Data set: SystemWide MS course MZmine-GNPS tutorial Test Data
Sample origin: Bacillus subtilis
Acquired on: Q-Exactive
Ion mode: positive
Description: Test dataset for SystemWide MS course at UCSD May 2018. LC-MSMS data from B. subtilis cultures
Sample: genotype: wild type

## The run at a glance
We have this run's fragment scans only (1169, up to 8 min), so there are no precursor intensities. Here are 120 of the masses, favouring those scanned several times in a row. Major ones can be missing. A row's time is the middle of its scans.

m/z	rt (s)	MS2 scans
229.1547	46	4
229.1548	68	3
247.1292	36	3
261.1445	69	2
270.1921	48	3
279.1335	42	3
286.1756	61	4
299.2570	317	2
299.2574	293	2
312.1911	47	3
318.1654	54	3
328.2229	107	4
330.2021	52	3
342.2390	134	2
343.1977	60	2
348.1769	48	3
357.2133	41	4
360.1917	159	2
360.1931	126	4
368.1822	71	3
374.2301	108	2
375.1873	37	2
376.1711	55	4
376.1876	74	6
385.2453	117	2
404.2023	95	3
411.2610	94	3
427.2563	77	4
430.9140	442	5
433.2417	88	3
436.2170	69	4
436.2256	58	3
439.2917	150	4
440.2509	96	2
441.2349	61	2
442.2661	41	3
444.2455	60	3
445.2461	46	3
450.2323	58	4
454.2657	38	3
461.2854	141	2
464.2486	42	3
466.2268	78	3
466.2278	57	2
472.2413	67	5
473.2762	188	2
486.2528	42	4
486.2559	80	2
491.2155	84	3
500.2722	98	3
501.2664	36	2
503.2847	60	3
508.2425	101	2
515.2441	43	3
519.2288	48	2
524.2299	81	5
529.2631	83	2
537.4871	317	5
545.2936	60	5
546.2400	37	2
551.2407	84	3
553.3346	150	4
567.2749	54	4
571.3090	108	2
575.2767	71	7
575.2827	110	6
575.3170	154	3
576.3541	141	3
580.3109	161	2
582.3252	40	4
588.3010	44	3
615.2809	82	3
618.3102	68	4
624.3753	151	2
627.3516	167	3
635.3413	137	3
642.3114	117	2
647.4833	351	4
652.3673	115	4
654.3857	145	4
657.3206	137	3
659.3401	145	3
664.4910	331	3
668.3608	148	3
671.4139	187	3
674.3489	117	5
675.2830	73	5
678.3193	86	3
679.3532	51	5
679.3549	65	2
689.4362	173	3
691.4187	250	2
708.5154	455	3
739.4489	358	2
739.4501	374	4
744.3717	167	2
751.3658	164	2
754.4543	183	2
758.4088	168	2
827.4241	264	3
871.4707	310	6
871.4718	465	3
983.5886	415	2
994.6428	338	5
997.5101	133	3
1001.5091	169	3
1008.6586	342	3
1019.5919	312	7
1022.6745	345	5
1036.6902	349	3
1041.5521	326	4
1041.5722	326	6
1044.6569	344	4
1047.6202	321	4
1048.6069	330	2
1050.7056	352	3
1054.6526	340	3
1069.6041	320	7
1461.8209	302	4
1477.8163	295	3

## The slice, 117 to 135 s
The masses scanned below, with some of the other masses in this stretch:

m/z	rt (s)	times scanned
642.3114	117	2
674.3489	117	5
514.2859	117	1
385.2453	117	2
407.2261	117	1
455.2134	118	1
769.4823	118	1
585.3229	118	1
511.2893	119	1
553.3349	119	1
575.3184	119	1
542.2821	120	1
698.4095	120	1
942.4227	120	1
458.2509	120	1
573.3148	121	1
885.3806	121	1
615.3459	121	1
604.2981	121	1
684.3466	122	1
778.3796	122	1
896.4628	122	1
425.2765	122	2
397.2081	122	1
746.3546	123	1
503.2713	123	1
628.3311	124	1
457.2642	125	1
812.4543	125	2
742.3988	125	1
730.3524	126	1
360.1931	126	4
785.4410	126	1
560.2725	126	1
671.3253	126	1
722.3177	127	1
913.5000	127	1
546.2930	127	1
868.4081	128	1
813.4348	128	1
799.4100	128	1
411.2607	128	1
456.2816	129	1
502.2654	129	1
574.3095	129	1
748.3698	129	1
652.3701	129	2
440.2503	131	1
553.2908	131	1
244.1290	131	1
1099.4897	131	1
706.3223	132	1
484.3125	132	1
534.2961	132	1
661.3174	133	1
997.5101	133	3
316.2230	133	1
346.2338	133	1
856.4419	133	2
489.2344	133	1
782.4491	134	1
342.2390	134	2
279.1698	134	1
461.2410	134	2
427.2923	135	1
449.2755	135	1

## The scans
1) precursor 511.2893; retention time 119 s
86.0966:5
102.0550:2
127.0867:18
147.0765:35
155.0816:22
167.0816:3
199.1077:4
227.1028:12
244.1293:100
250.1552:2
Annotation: The ion is C23H39N6O7+. Likely class: Polypeptides.
Annotated peaks: 86.0966: C5H12N+; 127.0867: C6H11N2O+; 147.0765: C5H11N2O3+; 155.0816: C7H11N2O2+; 199.1077: C9H15N2O3+; 227.1028: C10H15N2O4+; 244.1293: C10H18N3O4+

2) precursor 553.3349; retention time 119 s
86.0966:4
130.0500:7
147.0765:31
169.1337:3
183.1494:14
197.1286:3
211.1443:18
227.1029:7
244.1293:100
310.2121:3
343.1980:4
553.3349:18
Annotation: Tentatively CC(C)CC(N)C(=O)N1CCCC1C(=O)NC(C(=O)N1CCCC1C(=O)NC(CCC(N)=O)C(=O)O)C(C)C or a related isomer (C26H44N6O7, [M+H]+).
Annotated peaks: 130.0500: C5H8NO3+; 147.0765: C5H11N2O3+; 183.1494: C10H19N2O+; 211.1443: C11H19N2O2+; 227.1029: C10H15N2O4+; 244.1293: C10H18N3O4+; 343.1980: C15H27N4O5+; 553.3349: precursor

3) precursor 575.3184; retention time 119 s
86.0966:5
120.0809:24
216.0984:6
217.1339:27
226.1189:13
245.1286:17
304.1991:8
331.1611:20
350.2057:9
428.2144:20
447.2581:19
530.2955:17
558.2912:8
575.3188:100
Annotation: Comes out with scan 2, and the two masses fit one molecule, C26H44N6O7, as [M+H]+ there and [M+Na]+ here. So this ion is probably C26H44N6NaO7+.
Annotated peaks: 86.0966: C5H12N+; 120.0809: C8H10N+; 216.0984: C8H14N3O4+; 217.1339: C13H17N2O+; 226.1189: C10H16N3O3+; 245.1286: C14H17N2O2+; 331.1611: C13H23N4O6+; 350.2057: C16H29N3NaO4+; 447.2581: C21H36N4NaO5+; 530.2955: C25H41N5NaO6+; 558.2912: C26H41N5NaO7+; 575.3188: precursor

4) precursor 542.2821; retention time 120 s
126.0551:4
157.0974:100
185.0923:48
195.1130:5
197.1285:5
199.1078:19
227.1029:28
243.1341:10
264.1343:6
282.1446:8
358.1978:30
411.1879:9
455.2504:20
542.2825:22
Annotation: C24H40N5O9+; most likely C24H39N5O9 as [M+H]+. No structure assigned. Likely class: Polypeptides.
Chance of each structure for C24H39N5O9 [M+H]+: CC(C)CC(NC(=O)C(CCC(=O)O)NC(=O)C1CCCN1C(=O)C1CCCN1C(=O)C(N)CO)C(=O)O (in silico): 0.12; CCC(C)C(NC(=O)C(CCC(=O)O)NC(=O)C1CCCN1C(=O)C1CCCN1C(=O)C(N)CO)C(=O)O (in silico): 0.08; not listed: 0.80
Annotated peaks: 157.0974: C7H13N2O2+; 185.0923: C8H13N2O3+; 195.1130: C10H15N2O2+; 197.1285: C10H17N2O2+; 199.1078: C9H15N2O3+; 227.1029: C10H15N2O4+; 243.1341: C11H19N2O4+; 264.1343: C13H18N3O3+; 282.1446: C13H20N3O4+; 358.1978: C16H28N3O6+; 411.1879: C18H27N4O7+; 455.2504: C21H35N4O7+; 542.2825: precursor

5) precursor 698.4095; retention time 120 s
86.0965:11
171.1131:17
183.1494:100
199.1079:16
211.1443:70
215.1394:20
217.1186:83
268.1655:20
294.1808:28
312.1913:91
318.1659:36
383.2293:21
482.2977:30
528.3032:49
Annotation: C32H56N7O10+; most likely C32H55N7O10 as [M+H]+. No structure assigned. Likely class: Polypeptides.
Annotated peaks: 86.0965: C5H12N+; 171.1131: C8H15N2O2+; 183.1494: C10H19N2O+; 199.1079: C9H15N2O3+; 211.1443: C11H19N2O2+; 215.1394: C10H19N2O3+; 217.1186: C9H17N2O4+; 268.1655: C13H22N3O3+; 294.1808: C15H24N3O3+; 312.1913: C15H26N3O4+; 318.1659: C13H24N3O6+; 383.2293: C18H31N4O5+; 528.3032: C24H42N5O8+

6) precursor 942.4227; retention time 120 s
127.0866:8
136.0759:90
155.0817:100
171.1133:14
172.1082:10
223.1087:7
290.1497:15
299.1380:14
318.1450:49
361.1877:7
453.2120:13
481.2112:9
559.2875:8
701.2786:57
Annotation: Low-mass fragments fit 172.1082 C7H14N3O2+, 171.1133 C8H15N2O2+, 155.0817 C7H11N2O2+, 136.0759 C8H10NO+, 127.0866 C6H11N2O+. Possible markers: 136.0759 (tyrosine immonium). No formula scored well. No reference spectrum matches.

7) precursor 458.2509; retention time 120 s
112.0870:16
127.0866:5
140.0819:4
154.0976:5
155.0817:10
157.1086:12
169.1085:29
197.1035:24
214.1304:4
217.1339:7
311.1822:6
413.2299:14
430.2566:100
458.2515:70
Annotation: Best ion formula, uncertain: C22H32N7O4+. Likely class: Carboxylic acids and derivatives.
Chance of each structure for C22H31N7O4 [M+H]+: N=C(N)NCCCC1NC(=O)CNC(=O)C2CCCN2C(=O)C(Cc2ccccc2)NC1=O (in silico): 0.08; N=C(N)NCCCC1NC(=O)C(Cc2ccccc2)NC(=O)C2CCCN2C(=O)CNC1=O (in silico): 0.04; not listed: 0.88
Annotated peaks: 112.0870: C5H10N3+; 127.0866: C6H11N2O+; 140.0819: C6H10N3O+; 154.0976: C7H12N3O+; 155.0817: C7H11N2O2+; 157.1086: C6H13N4O+; 169.1085: C7H13N4O+; 197.1035: C8H13N4O2+; 217.1339: C13H17N2O+; 311.1822: C13H23N6O3+; 413.2299: C21H29N6O3+; 430.2566: C21H32N7O3+; 458.2515: precursor

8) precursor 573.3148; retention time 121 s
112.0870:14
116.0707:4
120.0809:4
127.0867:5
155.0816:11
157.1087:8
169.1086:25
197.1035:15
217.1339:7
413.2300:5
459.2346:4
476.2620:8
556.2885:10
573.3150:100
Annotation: Tentatively NC(N)=NCCCC(N)C(=O)NCC(=O)N1CCCC1C(=O)NC(Cc1ccccc1)C(=O)N1CCCC1C(=O)O or a related isomer (C27H40N8O6, [M+H]+). Likely class: Polypeptides.
Chance of each structure for C27H40N8O6 [M+H]+: NC(N)=NCCCC(N)C(=O)NCC(=O)N1CCCC1C(=O)NC(Cc1ccccc1)C(=O)N1CCCC1C(=O)O: 0.14; not listed: 0.86
Annotated peaks: 112.0870: C5H10N3+; 116.0707: C5H10NO2+; 120.0809: C8H10N+; 127.0867: C6H11N2O+; 155.0816: C7H11N2O2+; 157.1087: C6H13N4O+; 169.1086: C7H13N4O+; 197.1035: C8H13N4O2+; 217.1339: C13H17N2O+; 413.2300: C21H29N6O3+; 459.2346: C22H31N6O5+; 476.2620: C22H34N7O5+; 556.2885: C27H38N7O6+; 573.3150: precursor

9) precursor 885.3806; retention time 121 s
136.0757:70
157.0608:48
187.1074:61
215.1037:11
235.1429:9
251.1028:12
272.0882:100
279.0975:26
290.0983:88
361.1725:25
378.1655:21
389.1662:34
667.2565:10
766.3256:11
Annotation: Low-mass fragments fit 157.0608 C6H9N2O3+, 136.0757 C8H10NO+. Possible markers: 136.0757 (tyrosine immonium). No formula scored well. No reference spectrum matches.

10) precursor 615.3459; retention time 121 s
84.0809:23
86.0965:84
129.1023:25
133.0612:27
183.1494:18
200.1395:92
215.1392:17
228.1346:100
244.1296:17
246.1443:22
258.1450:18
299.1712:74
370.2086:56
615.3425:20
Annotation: C26H47N8O9+; most likely C26H46N8O9 as [M+H]+. No structure assigned.
Annotated peaks: 84.0809: C5H10N+; 86.0965: C5H12N+; 129.1023: C6H13N2O+; 133.0612: C4H9N2O3+; 183.1494: C10H19N2O+; 200.1395: C9H18N3O2+; 215.1392: C10H19N2O3+; 228.1346: C10H18N3O3+; 244.1296: C10H18N3O4+; 246.1443: C10H20N3O4+; 258.1450: C11H20N3O4+; 370.2086: C16H28N5O5+; 615.3425: precursor

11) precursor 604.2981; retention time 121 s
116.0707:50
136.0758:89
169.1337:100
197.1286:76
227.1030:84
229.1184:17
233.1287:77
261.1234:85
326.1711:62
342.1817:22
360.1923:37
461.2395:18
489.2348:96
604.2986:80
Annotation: [M+H]+ of C29H41N5O9; probably beta-casochemotide-1, CC(C)C(NC(=O)C1CCCN1C(=O)C(N)Cc1ccc(O)cc1)C(=O)NC(CCC(=O)O)C(=O)N1CCCC1C(=O)O or a near isomer. Likely class: Polypeptides.
Annotated peaks: 116.0707: C5H10NO2+; 136.0758: C8H10NO+; 169.1337: C9H17N2O+; 197.1286: C10H17N2O2+; 227.1030: C10H15N2O4+; 229.1184: C10H17N2O4+; 233.1287: C13H17N2O2+; 261.1234: C14H17N2O3+; 326.1711: C15H24N3O5+; 342.1817: C19H24N3O3+; 360.1923: C19H26N3O4+; 461.2395: C23H33N4O6+; 489.2348: C24H33N4O7+; 604.2986: precursor

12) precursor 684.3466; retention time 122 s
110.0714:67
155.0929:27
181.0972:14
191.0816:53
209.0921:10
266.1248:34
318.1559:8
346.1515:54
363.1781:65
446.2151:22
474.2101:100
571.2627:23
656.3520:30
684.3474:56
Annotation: Best ion formula, uncertain: C32H46N9O8+.
Annotated peaks: 110.0714: C5H8N3+; 155.0929: C6H11N4O+; 181.0972: C9H13N2O2+; 191.0816: C10H11N2O2+; 209.0921: C10H13N2O3+; 266.1248: C11H16N5O3+; 363.1781: C16H23N6O4+; 446.2151: C20H28N7O5+; 474.2101: C21H28N7O6+; 571.2627: C26H35N8O7+; 656.3520: C31H46N9O7+; 684.3474: precursor

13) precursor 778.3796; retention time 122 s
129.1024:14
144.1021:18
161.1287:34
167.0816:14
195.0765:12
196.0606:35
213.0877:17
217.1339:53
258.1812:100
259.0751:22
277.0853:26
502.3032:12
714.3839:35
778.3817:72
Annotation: Low-mass fragments fit 167.0816 C8H11N2O2+, 161.1287 C7H17N2O2+, 144.1021 C7H14NO2+, 129.1024 C6H13N2O+. No formula scored well. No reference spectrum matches.

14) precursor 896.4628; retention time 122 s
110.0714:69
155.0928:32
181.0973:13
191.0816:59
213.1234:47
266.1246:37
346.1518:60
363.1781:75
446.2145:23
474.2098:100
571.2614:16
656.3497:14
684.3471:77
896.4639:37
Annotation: Low-mass fragments fit 155.0928 C6H11N4O+, 110.0714 C5H8N3+. Possible markers: 110.0714 (histidine immonium). No formula scored well. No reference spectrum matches.

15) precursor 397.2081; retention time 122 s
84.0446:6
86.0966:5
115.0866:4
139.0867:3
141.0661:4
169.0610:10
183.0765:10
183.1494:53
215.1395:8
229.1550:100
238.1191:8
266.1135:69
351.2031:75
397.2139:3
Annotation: C18H29N4O6+; most likely C18H28N4O6 as [M+H]+. No structure assigned. Likely class: Polypeptides.
Chance of each structure for C18H28N4O6 [M+H]+: CCC(C)C(NC(=O)C1CCCN1C(=O)CNC(=O)C1CCC(=O)N1)C(=O)O (in silico): 0.18; CC(C)CC(NC(=O)C1CCCN1C(=O)CNC(=O)C1CCC(=O)N1)C(=O)O (in silico): 0.05; not listed: 0.77
Annotated peaks: 84.0446: C4H6NO+; 86.0966: C5H12N+; 169.0610: C7H9N2O3+; 183.0765: C8H11N2O3+; 183.1494: C10H19N2O+; 215.1395: C10H19N2O3+; 229.1550: C11H21N2O3+; 238.1191: C11H16N3O3+; 266.1135: C12H16N3O4+; 351.2031: C17H27N4O4+

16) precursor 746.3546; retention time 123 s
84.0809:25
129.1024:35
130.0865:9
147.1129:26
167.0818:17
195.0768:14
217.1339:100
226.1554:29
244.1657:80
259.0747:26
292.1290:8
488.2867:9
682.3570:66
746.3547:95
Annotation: C35H52N7O9S+; most likely C35H51N7O9S as [M+H]+. No structure assigned. Likely class: Polypeptides.
Chance of each structure for C35H51N7O9S [M+H]+: CS(=O)CCC(NC(=O)C1CCC(=O)N1)C(=O)N1CCCC1C(=O)NC(Cc1ccccc1)C(=O)N1CCCC1C(=O)NC(CCCCN)C(=O)O (in silico): 0.21; not listed: 0.79
Annotated peaks: 84.0809: C5H10N+; 129.1024: C6H13N2O+; 130.0865: C6H12NO2+; 147.1129: C6H15N2O2+; 167.0818: C8H11N2O2+; 195.0768: C9H11N2O3+; 217.1339: C13H17N2O+; 226.1554: C11H20N3O2+; 244.1657: C11H22N3O3+; 292.1290: C14H18N3O4+; 682.3570: C34H48N7O8+; 746.3547: precursor

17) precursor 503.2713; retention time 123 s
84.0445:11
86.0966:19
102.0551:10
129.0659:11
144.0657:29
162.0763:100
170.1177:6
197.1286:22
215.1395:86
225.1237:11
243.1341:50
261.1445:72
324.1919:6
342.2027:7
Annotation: C22H39N4O9+; most likely C22H38N4O9 as [M+H]+. No structure assigned. Likely class: Polypeptides.
Annotated peaks: 84.0445: C4H6NO+; 86.0966: C5H12N+; 102.0551: C4H8NO2+; 129.0659: C5H9N2O2+; 144.0657: C6H10NO3+; 162.0763: C6H12NO4+; 170.1177: C9H16NO2+; 197.1286: C10H17N2O2+; 215.1395: C10H19N2O3+; 225.1237: C11H17N2O3+; 243.1341: C11H19N2O4+; 261.1445: C11H21N2O5+; 324.1919: C16H26N3O4+; 342.2027: C16H28N3O5+

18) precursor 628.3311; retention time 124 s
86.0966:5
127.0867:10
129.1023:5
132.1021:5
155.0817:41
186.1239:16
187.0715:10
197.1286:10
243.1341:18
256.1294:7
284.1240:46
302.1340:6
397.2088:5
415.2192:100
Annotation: C27H46N7O10+; most likely C27H45N7O10 as [M+H]+. No structure assigned.
Chance of each structure for C27H45N7O10 [M+H]+: CCC(C)C(NC(=O)C(CCC(=O)O)NC(=O)CNC(=O)C1CCCN1C(=O)C(NC(=O)C(N)CC(N)=O)C(C)C)C(=O)O (in silico): 0.08; CC(C)CC(NC(=O)C(CCC(=O)O)NC(=O)CNC(=O)C1CCCN1C(=O)C(NC(=O)C(N)CC(N)=O)C(C)C)C(=O)O (in silico): 0.03; not listed: 0.89
Annotated peaks: 86.0966: C5H12N+; 127.0867: C6H11N2O+; 129.1023: C6H13N2O+; 132.1021: C6H14NO2+; 155.0817: C7H11N2O2+; 186.1239: C8H16N3O2+; 187.0715: C7H11N2O4+; 197.1286: C10H17N2O2+; 243.1341: C11H19N2O4+; 256.1294: C11H18N3O4+; 284.1240: C12H18N3O5+; 302.1340: C12H20N3O6+; 397.2088: C18H29N4O6+; 415.2192: C18H31N4O7+

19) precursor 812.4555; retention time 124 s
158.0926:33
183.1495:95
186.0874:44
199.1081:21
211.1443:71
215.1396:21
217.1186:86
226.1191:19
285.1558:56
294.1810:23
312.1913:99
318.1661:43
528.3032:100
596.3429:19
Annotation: Low-mass fragments fit 158.0926 C6H12N3O2+. No formula scored well. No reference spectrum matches.

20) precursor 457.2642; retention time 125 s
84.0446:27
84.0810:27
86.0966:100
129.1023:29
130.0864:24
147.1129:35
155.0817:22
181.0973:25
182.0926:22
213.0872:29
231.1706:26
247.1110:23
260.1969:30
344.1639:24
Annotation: Low-mass fragments fit 155.0817 C7H11N2O2+, 147.1129 C6H15N2O2+, 130.0864 C6H12NO2+, 129.1023 C6H13N2O+, 86.0966 C5H12N+, 84.0810 C5H10N+, 84.0446 C4H6NO+. Possible markers: 86.0966 (leucine or isoleucine immonium), 84.0810 (lysine or pipecolate immonium), 84.0446 (glutamate or glutamine fragment). No formula scored well. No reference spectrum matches.

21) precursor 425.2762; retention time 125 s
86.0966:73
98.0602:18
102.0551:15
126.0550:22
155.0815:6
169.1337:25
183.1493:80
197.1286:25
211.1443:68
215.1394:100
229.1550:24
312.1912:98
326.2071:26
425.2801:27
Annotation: C21H37N4O5+; most likely C21H36N4O5 as [M+H]+. No structure assigned. Likely class: Polypeptides.
Chance of each structure for C21H36N4O5 [M+H]+: CCC(C)C(N)C(=O)N1CCCC1C(=O)N1CCCC1C(=O)NC(C(=O)O)C(C)C (in silico): 0.12; CC(C)CC(N)C(=O)N1CCCC1C(=O)N1CCCC1C(=O)NC(C(=O)O)C(C)C (in silico): 0.08; not listed: 0.80
Annotated peaks: 86.0966: C5H12N+; 98.0602: C5H8NO+; 102.0551: C4H8NO2+; 126.0550: C6H8NO2+; 155.0815: C7H11N2O2+; 169.1337: C9H17N2O+; 183.1493: C10H19N2O+; 197.1286: C10H17N2O2+; 211.1443: C11H19N2O2+; 215.1394: C10H19N2O3+; 229.1550: C11H21N2O3+; 312.1912: C15H26N3O4+; 326.2071: C16H28N3O4+; 425.2801: precursor

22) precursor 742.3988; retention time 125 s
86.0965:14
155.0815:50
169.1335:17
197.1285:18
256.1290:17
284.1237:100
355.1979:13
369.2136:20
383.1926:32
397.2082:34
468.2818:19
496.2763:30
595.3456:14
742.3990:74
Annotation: Tentatively CCC(C)C(NC(=O)C(CCC(=O)O)NC(=O)CNC(=O)C1CCCN1C(=O)C(N)C(C)C)C(=O)NC(C(=O)NC(CCC(=O)O)C(=O)O)C(C)C or a related isomer (C33H55N7O12, [M+H]+).
Annotated peaks: 86.0965: C5H12N+; 155.0815: C7H11N2O2+; 169.1335: C9H17N2O+; 197.1285: C10H17N2O2+; 256.1290: C11H18N3O4+; 284.1237: C12H18N3O5+; 355.1979: C16H27N4O5+; 369.2136: C17H29N4O5+; 742.3990: precursor

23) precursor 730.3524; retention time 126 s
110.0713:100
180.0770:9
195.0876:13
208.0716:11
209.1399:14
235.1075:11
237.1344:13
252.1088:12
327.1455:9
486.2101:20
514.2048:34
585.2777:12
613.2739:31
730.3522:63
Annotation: C39H46F2N7O5+ fits the precursor's mass; [M+H]+ of C39H45F2N7O5. Structure not assigned.
Annotated peaks: 110.0713: C5H8N3+; 195.0876: C8H11N4O2+; 208.0716: C9H10N3O3+; 235.1075: C12H15N2O3+; 237.1344: C11H17N4O2+; 252.1088: C10H14N5O3+; 514.2048: C29H26F2N5O2+; 730.3522: precursor

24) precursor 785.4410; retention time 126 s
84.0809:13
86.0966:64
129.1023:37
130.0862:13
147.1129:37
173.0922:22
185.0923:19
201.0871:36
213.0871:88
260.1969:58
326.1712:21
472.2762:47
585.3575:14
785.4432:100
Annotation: Low-mass fragments fit 173.0922 C7H13N2O3+, 147.1129 C6H15N2O2+, 130.0862 C6H12NO2+, 129.1023 C6H13N2O+, 86.0966 C5H12N+, 84.0809 C5H10N+. Possible markers: 86.0966 (leucine or isoleucine immonium). No formula scored well. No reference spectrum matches.

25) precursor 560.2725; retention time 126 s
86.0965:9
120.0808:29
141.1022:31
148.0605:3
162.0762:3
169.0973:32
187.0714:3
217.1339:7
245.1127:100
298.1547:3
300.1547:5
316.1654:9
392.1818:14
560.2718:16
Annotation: [M+H]+ of C27H37N5O8; probably CC(N)C(=O)N1CCCC1C(=O)NC(Cc1ccccc1)C(=O)N1CCCC1C(=O)NC(CCC(=O)O)C(=O)O or a near isomer. Likely class: Polypeptides.
Annotated peaks: 86.0965: C5H12N+; 120.0808: C8H10N+; 141.1022: C7H13N2O+; 169.0973: C8H13N2O2+; 217.1339: C13H17N2O+; 245.1127: C10H17N2O5+; 300.1547: C13H22N3O5+; 316.1654: C17H22N3O3+; 392.1818: C19H26N3O6+; 560.2718: precursor

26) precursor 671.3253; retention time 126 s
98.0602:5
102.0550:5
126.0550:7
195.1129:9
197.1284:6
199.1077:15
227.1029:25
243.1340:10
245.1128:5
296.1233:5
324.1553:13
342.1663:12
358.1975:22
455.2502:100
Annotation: C29H47N6O12+; most likely C29H46N6O12 as [M+H]+. No structure assigned. Likely class: Polypeptides.
Annotated peaks: 98.0602: C5H8NO+; 102.0550: C4H8NO2+; 126.0550: C6H8NO2+; 195.1129: C10H15N2O2+; 197.1284: C10H17N2O2+; 199.1077: C9H15N2O3+; 227.1029: C10H15N2O4+; 243.1340: C11H19N2O4+; 245.1128: C10H17N2O5+; 324.1553: C15H22N3O5+; 342.1663: C15H24N3O6+; 358.1975: C16H28N3O6+

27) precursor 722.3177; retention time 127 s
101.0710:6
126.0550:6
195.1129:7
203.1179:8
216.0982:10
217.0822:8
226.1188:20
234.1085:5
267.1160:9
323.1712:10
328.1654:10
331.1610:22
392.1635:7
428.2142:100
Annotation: Best ion formula, uncertain: C32H48N7O10S+.
Chance of each structure for C32H47N7O10S [M+H]+: CS(=O)CCC(N)C(=O)NC(Cc1ccccc1)C(=O)N1CCCC1C(=O)N1CCCC1C(=O)NC(CCC(N)=O)C(=O)NC(CO)C(=O)O (in silico): 0.10; not listed: 0.90
Annotated peaks: 101.0710: C4H9N2O+; 126.0550: C6H8NO2+; 195.1129: C10H15N2O2+; 203.1179: C12H15N2O+; 216.0982: C8H14N3O4+; 217.0822: C8H13N2O5+; 226.1188: C10H16N3O3+; 234.1085: C8H16N3O5+; 428.2142: C18H30N5O7+

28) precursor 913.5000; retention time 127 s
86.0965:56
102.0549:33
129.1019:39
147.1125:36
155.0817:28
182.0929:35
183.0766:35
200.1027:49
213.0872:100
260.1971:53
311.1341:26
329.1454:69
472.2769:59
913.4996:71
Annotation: Low-mass fragments fit 155.0817 C7H11N2O2+, 147.1125 C6H15N2O2+, 129.1019 C6H13N2O+, 102.0549 C4H8NO2+, 86.0965 C5H12N+. Possible markers: 86.0965 (leucine or isoleucine immonium). No formula scored well. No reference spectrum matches.

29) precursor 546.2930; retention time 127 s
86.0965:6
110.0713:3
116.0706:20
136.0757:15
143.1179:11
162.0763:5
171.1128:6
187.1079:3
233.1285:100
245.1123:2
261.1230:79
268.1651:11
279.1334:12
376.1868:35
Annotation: Tentatively CC(N)C(=O)NC(C(=O)N1CCCC1C(=O)NC(Cc1ccc(O)cc1)C(=O)N1CCCC1C(=O)O)C(C)C or a related isomer (C27H39N5O7, [M+H]+). Likely class: Polypeptides.
Annotated peaks: 86.0965: C5H12N+; 116.0706: C5H10NO2+; 136.0757: C8H10NO+; 143.1179: C7H15N2O+; 162.0763: C6H12NO4+; 171.1128: C8H15N2O2+; 233.1285: C13H17N2O2+; 261.1230: C14H17N2O3+; 268.1651: C13H22N3O3+; 279.1334: C14H19N2O4+; 376.1868: C19H26N3O5+

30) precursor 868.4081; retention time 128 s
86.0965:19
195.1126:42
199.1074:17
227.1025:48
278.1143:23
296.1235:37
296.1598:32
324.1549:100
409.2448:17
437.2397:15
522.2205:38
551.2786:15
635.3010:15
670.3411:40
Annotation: C37H58N9O15+; most likely C37H57N9O15 as [M+H]+. No structure assigned.
Annotated peaks: 86.0965: C5H12N+; 195.1126: C10H15N2O2+; 199.1074: C9H15N2O3+; 227.1025: C10H15N2O4+; 296.1235: C13H18N3O5+; 296.1598: C14H22N3O4+; 324.1549: C15H22N3O5+; 522.2205: C23H32N5O9+

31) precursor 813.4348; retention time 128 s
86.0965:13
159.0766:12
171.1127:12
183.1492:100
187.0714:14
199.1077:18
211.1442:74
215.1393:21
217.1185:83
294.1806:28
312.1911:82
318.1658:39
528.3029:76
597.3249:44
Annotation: C36H61N8O13+; most likely C36H60N8O13 as [M+H]+. No structure assigned.
Annotated peaks: 86.0965: C5H12N+; 159.0766: C6H11N2O3+; 171.1127: C8H15N2O2+; 183.1492: C10H19N2O+; 187.0714: C7H11N2O4+; 199.1077: C9H15N2O3+; 211.1442: C11H19N2O2+; 215.1393: C10H19N2O3+; 217.1185: C9H17N2O4+; 294.1806: C15H24N3O3+; 312.1911: C15H26N3O4+; 318.1658: C13H24N3O6+

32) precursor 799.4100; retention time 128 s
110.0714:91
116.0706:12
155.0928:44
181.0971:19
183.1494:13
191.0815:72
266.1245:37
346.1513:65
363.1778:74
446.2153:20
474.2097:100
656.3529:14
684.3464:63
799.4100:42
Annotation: Low-mass fragments fit 155.0928 C6H11N4O+, 116.0706 C5H10NO2+, 110.0714 C5H8N3+. Possible markers: 110.0714 (histidine immonium). No formula scored well. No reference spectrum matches.

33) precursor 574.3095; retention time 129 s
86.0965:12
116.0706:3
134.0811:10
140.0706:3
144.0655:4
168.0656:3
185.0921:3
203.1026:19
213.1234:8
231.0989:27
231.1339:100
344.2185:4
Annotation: Low-mass fragments fit 134.0811 C5H12NO3+, 86.0965 C5H12N+. Ranked ion formulas (unconfirmed): C28H45N3NaO8+ 0.15. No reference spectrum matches.

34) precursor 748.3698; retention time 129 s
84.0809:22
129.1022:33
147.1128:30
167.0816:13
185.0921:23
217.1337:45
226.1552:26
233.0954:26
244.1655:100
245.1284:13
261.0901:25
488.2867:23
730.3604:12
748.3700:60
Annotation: [M+H]+ of C35H53N7O9S; probably CSCCC(NC(=O)C(N)CCC(=O)O)C(=O)N1CCCC1C(=O)NC(Cc1ccccc1)C(=O)N1CCCC1C(=O)NC(CCCCN)C(=O)O or a near isomer. Likely class: Polypeptides.
Annotated peaks: 84.0809: C5H10N+; 129.1022: C6H13N2O+; 147.1128: C6H15N2O2+; 167.0816: C8H11N2O2+; 185.0921: C8H13N2O3+; 217.1337: C13H17N2O+; 226.1552: C11H20N3O2+; 244.1655: C11H22N3O3+; 245.1284: C14H17N2O2+; 261.0901: C10H17N2O4S+; 730.3604: C35H52N7O8S+; 748.3700: precursor

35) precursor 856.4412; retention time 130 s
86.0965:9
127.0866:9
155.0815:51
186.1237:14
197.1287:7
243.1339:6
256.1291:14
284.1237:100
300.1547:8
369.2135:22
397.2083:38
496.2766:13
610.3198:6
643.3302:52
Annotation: C37H62N9O14+; most likely C37H61N9O14 as [M+H]+. No structure assigned. Likely class: Carboxylic acids and derivatives.
Annotated peaks: 86.0965: C5H12N+; 127.0866: C6H11N2O+; 155.0815: C7H11N2O2+; 186.1237: C8H16N3O2+; 197.1287: C10H17N2O2+; 243.1339: C11H19N2O4+; 256.1291: C11H18N3O4+; 284.1237: C12H18N3O5+; 300.1547: C13H22N3O5+; 643.3302: C28H47N6O11+

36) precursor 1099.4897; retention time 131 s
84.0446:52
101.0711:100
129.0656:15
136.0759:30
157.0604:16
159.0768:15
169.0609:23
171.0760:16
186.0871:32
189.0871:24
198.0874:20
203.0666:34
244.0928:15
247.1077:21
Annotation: Low-mass fragments fit 171.0760 C7H11N2O3+, 169.0609 C7H9N2O3+, 159.0768 C6H11N2O3+, 157.0604 C6H9N2O3+, 136.0759 C8H10NO+, 129.0656 C5H9N2O2+, 101.0711 C4H9N2O+, 84.0446 C4H6NO+. Possible markers: 136.0759 (tyrosine immonium), 84.0446 (glutamate or glutamine fragment). No formula scored well. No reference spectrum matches.

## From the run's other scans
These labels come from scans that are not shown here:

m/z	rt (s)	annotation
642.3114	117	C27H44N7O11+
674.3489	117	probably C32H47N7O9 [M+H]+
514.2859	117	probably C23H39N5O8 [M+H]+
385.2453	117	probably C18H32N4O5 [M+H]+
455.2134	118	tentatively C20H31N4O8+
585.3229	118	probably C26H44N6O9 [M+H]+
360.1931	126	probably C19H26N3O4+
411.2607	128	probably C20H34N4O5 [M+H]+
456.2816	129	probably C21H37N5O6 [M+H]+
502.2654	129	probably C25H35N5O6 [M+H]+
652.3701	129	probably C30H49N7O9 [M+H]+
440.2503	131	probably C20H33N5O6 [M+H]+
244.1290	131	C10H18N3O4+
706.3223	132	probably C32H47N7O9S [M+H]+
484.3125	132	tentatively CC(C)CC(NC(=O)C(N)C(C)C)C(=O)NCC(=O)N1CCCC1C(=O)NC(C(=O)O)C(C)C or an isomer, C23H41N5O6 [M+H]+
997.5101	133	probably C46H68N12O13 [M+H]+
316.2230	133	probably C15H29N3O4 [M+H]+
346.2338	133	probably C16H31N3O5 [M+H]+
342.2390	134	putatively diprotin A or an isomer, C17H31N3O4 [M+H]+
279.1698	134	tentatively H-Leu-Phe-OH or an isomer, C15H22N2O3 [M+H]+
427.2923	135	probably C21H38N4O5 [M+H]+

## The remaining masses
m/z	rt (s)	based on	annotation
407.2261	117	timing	probably [M+Na]+ of the molecule that gives 385.2453 (C18H32N4O5)
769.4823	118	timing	probably [2M+H]+ of the molecule that gives 385.2453 (C18H32N4O5)
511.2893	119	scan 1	C23H39N6O7+
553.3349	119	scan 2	tentatively CC(C)CC(N)C(=O)N1CCCC1C(=O)NC(C(=O)N1CCCC1C(=O)NC(CCC(N)=O)C(=O)O)C(C)C or an isomer, C26H44N6O7 [M+H]+
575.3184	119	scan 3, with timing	probably [M+Na]+ of the molecule that gives 553.3349 (C26H44N6O7)
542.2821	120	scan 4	probably C24H39N5O9 [M+H]+
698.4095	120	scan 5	probably C32H55N7O10 [M+H]+
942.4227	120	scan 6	not assigned
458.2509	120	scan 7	tentatively C22H32N7O4+
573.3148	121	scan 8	tentatively NC(N)=NCCCC(N)C(=O)NCC(=O)N1CCCC1C(=O)NC(Cc1ccccc1)C(=O)N1CCCC1C(=O)O or an isomer, C27H40N8O6 [M+H]+
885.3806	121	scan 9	not assigned
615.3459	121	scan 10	probably C26H46N8O9 [M+H]+
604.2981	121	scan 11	likely beta-casochemotide-1 or an isomer, C29H41N5O9 [M+H]+
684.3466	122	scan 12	tentatively C32H46N9O8+
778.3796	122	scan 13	not assigned
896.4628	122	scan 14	not assigned
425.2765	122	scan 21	probably C21H36N4O5 [M+H]+
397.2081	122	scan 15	probably C18H28N4O6 [M+H]+
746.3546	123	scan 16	probably C35H51N7O9S [M+H]+
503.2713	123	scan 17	probably C22H38N4O9 [M+H]+
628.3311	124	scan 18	probably C27H45N7O10 [M+H]+
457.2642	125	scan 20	not assigned
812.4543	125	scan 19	not assigned
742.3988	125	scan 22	tentatively CCC(C)C(NC(=O)C(CCC(=O)O)NC(=O)CNC(=O)C1CCCN1C(=O)C(N)C(C)C)C(=O)NC(C(=O)NC(CCC(=O)O)C(=O)O)C(C)C or an isomer, C33H55N7O12 [M+H]+
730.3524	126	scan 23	probably C39H45F2N7O5 [M+H]+
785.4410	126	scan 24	not assigned
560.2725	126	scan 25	likely CC(N)C(=O)N1CCCC1C(=O)NC(Cc1ccccc1)C(=O)N1CCCC1C(=O)NC(CCC(=O)O)C(=O)O or an isomer, C27H37N5O8 [M+H]+
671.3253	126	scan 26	probably C29H46N6O12 [M+H]+
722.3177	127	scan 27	tentatively C32H48N7O10S+
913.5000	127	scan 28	not assigned
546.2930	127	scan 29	tentatively CC(N)C(=O)NC(C(=O)N1CCCC1C(=O)NC(Cc1ccc(O)cc1)C(=O)N1CCCC1C(=O)O)C(C)C or an isomer, C27H39N5O7 [M+H]+
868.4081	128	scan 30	probably C37H57N9O15 [M+H]+
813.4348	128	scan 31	probably C36H60N8O13 [M+H]+
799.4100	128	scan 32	not assigned
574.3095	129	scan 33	not assigned
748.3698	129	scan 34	likely CSCCC(NC(=O)C(N)CCC(=O)O)C(=O)N1CCCC1C(=O)NC(Cc1ccccc1)C(=O)N1CCCC1C(=O)NC(CCCCN)C(=O)O or an isomer, C35H53N7O9S [M+H]+
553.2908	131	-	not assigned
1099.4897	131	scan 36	not assigned
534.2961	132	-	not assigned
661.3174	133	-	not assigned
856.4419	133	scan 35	probably C37H61N9O14 [M+H]+
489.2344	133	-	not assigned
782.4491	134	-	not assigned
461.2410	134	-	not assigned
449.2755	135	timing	probably [M+Na]+ of the molecule that gives 427.2923 (C21H38N4O5)

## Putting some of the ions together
- At 117 s, 3 masses probably come from one molecule, C18H32N4O5: 385.2453 [M+H]+, 407.2261 [M+Na]+ and 769.4823 [2M+H]+.
- At 119 s, 2 masses probably come from one molecule, tentatively CC(C)CC(N)C(=O)N1CCCC1C(=O)NC(C(=O)N1CCCC1C(=O)NC(CCC(N)=O)C(=O)O)C(C)C or an isomer (C26H44N6O7): 553.3349 [M+H]+ and 575.3184 [M+Na]+.
- At 135 s, 2 masses probably come from one molecule, C21H38N4O5: 427.2923 [M+H]+ and 449.2755 [M+Na]+.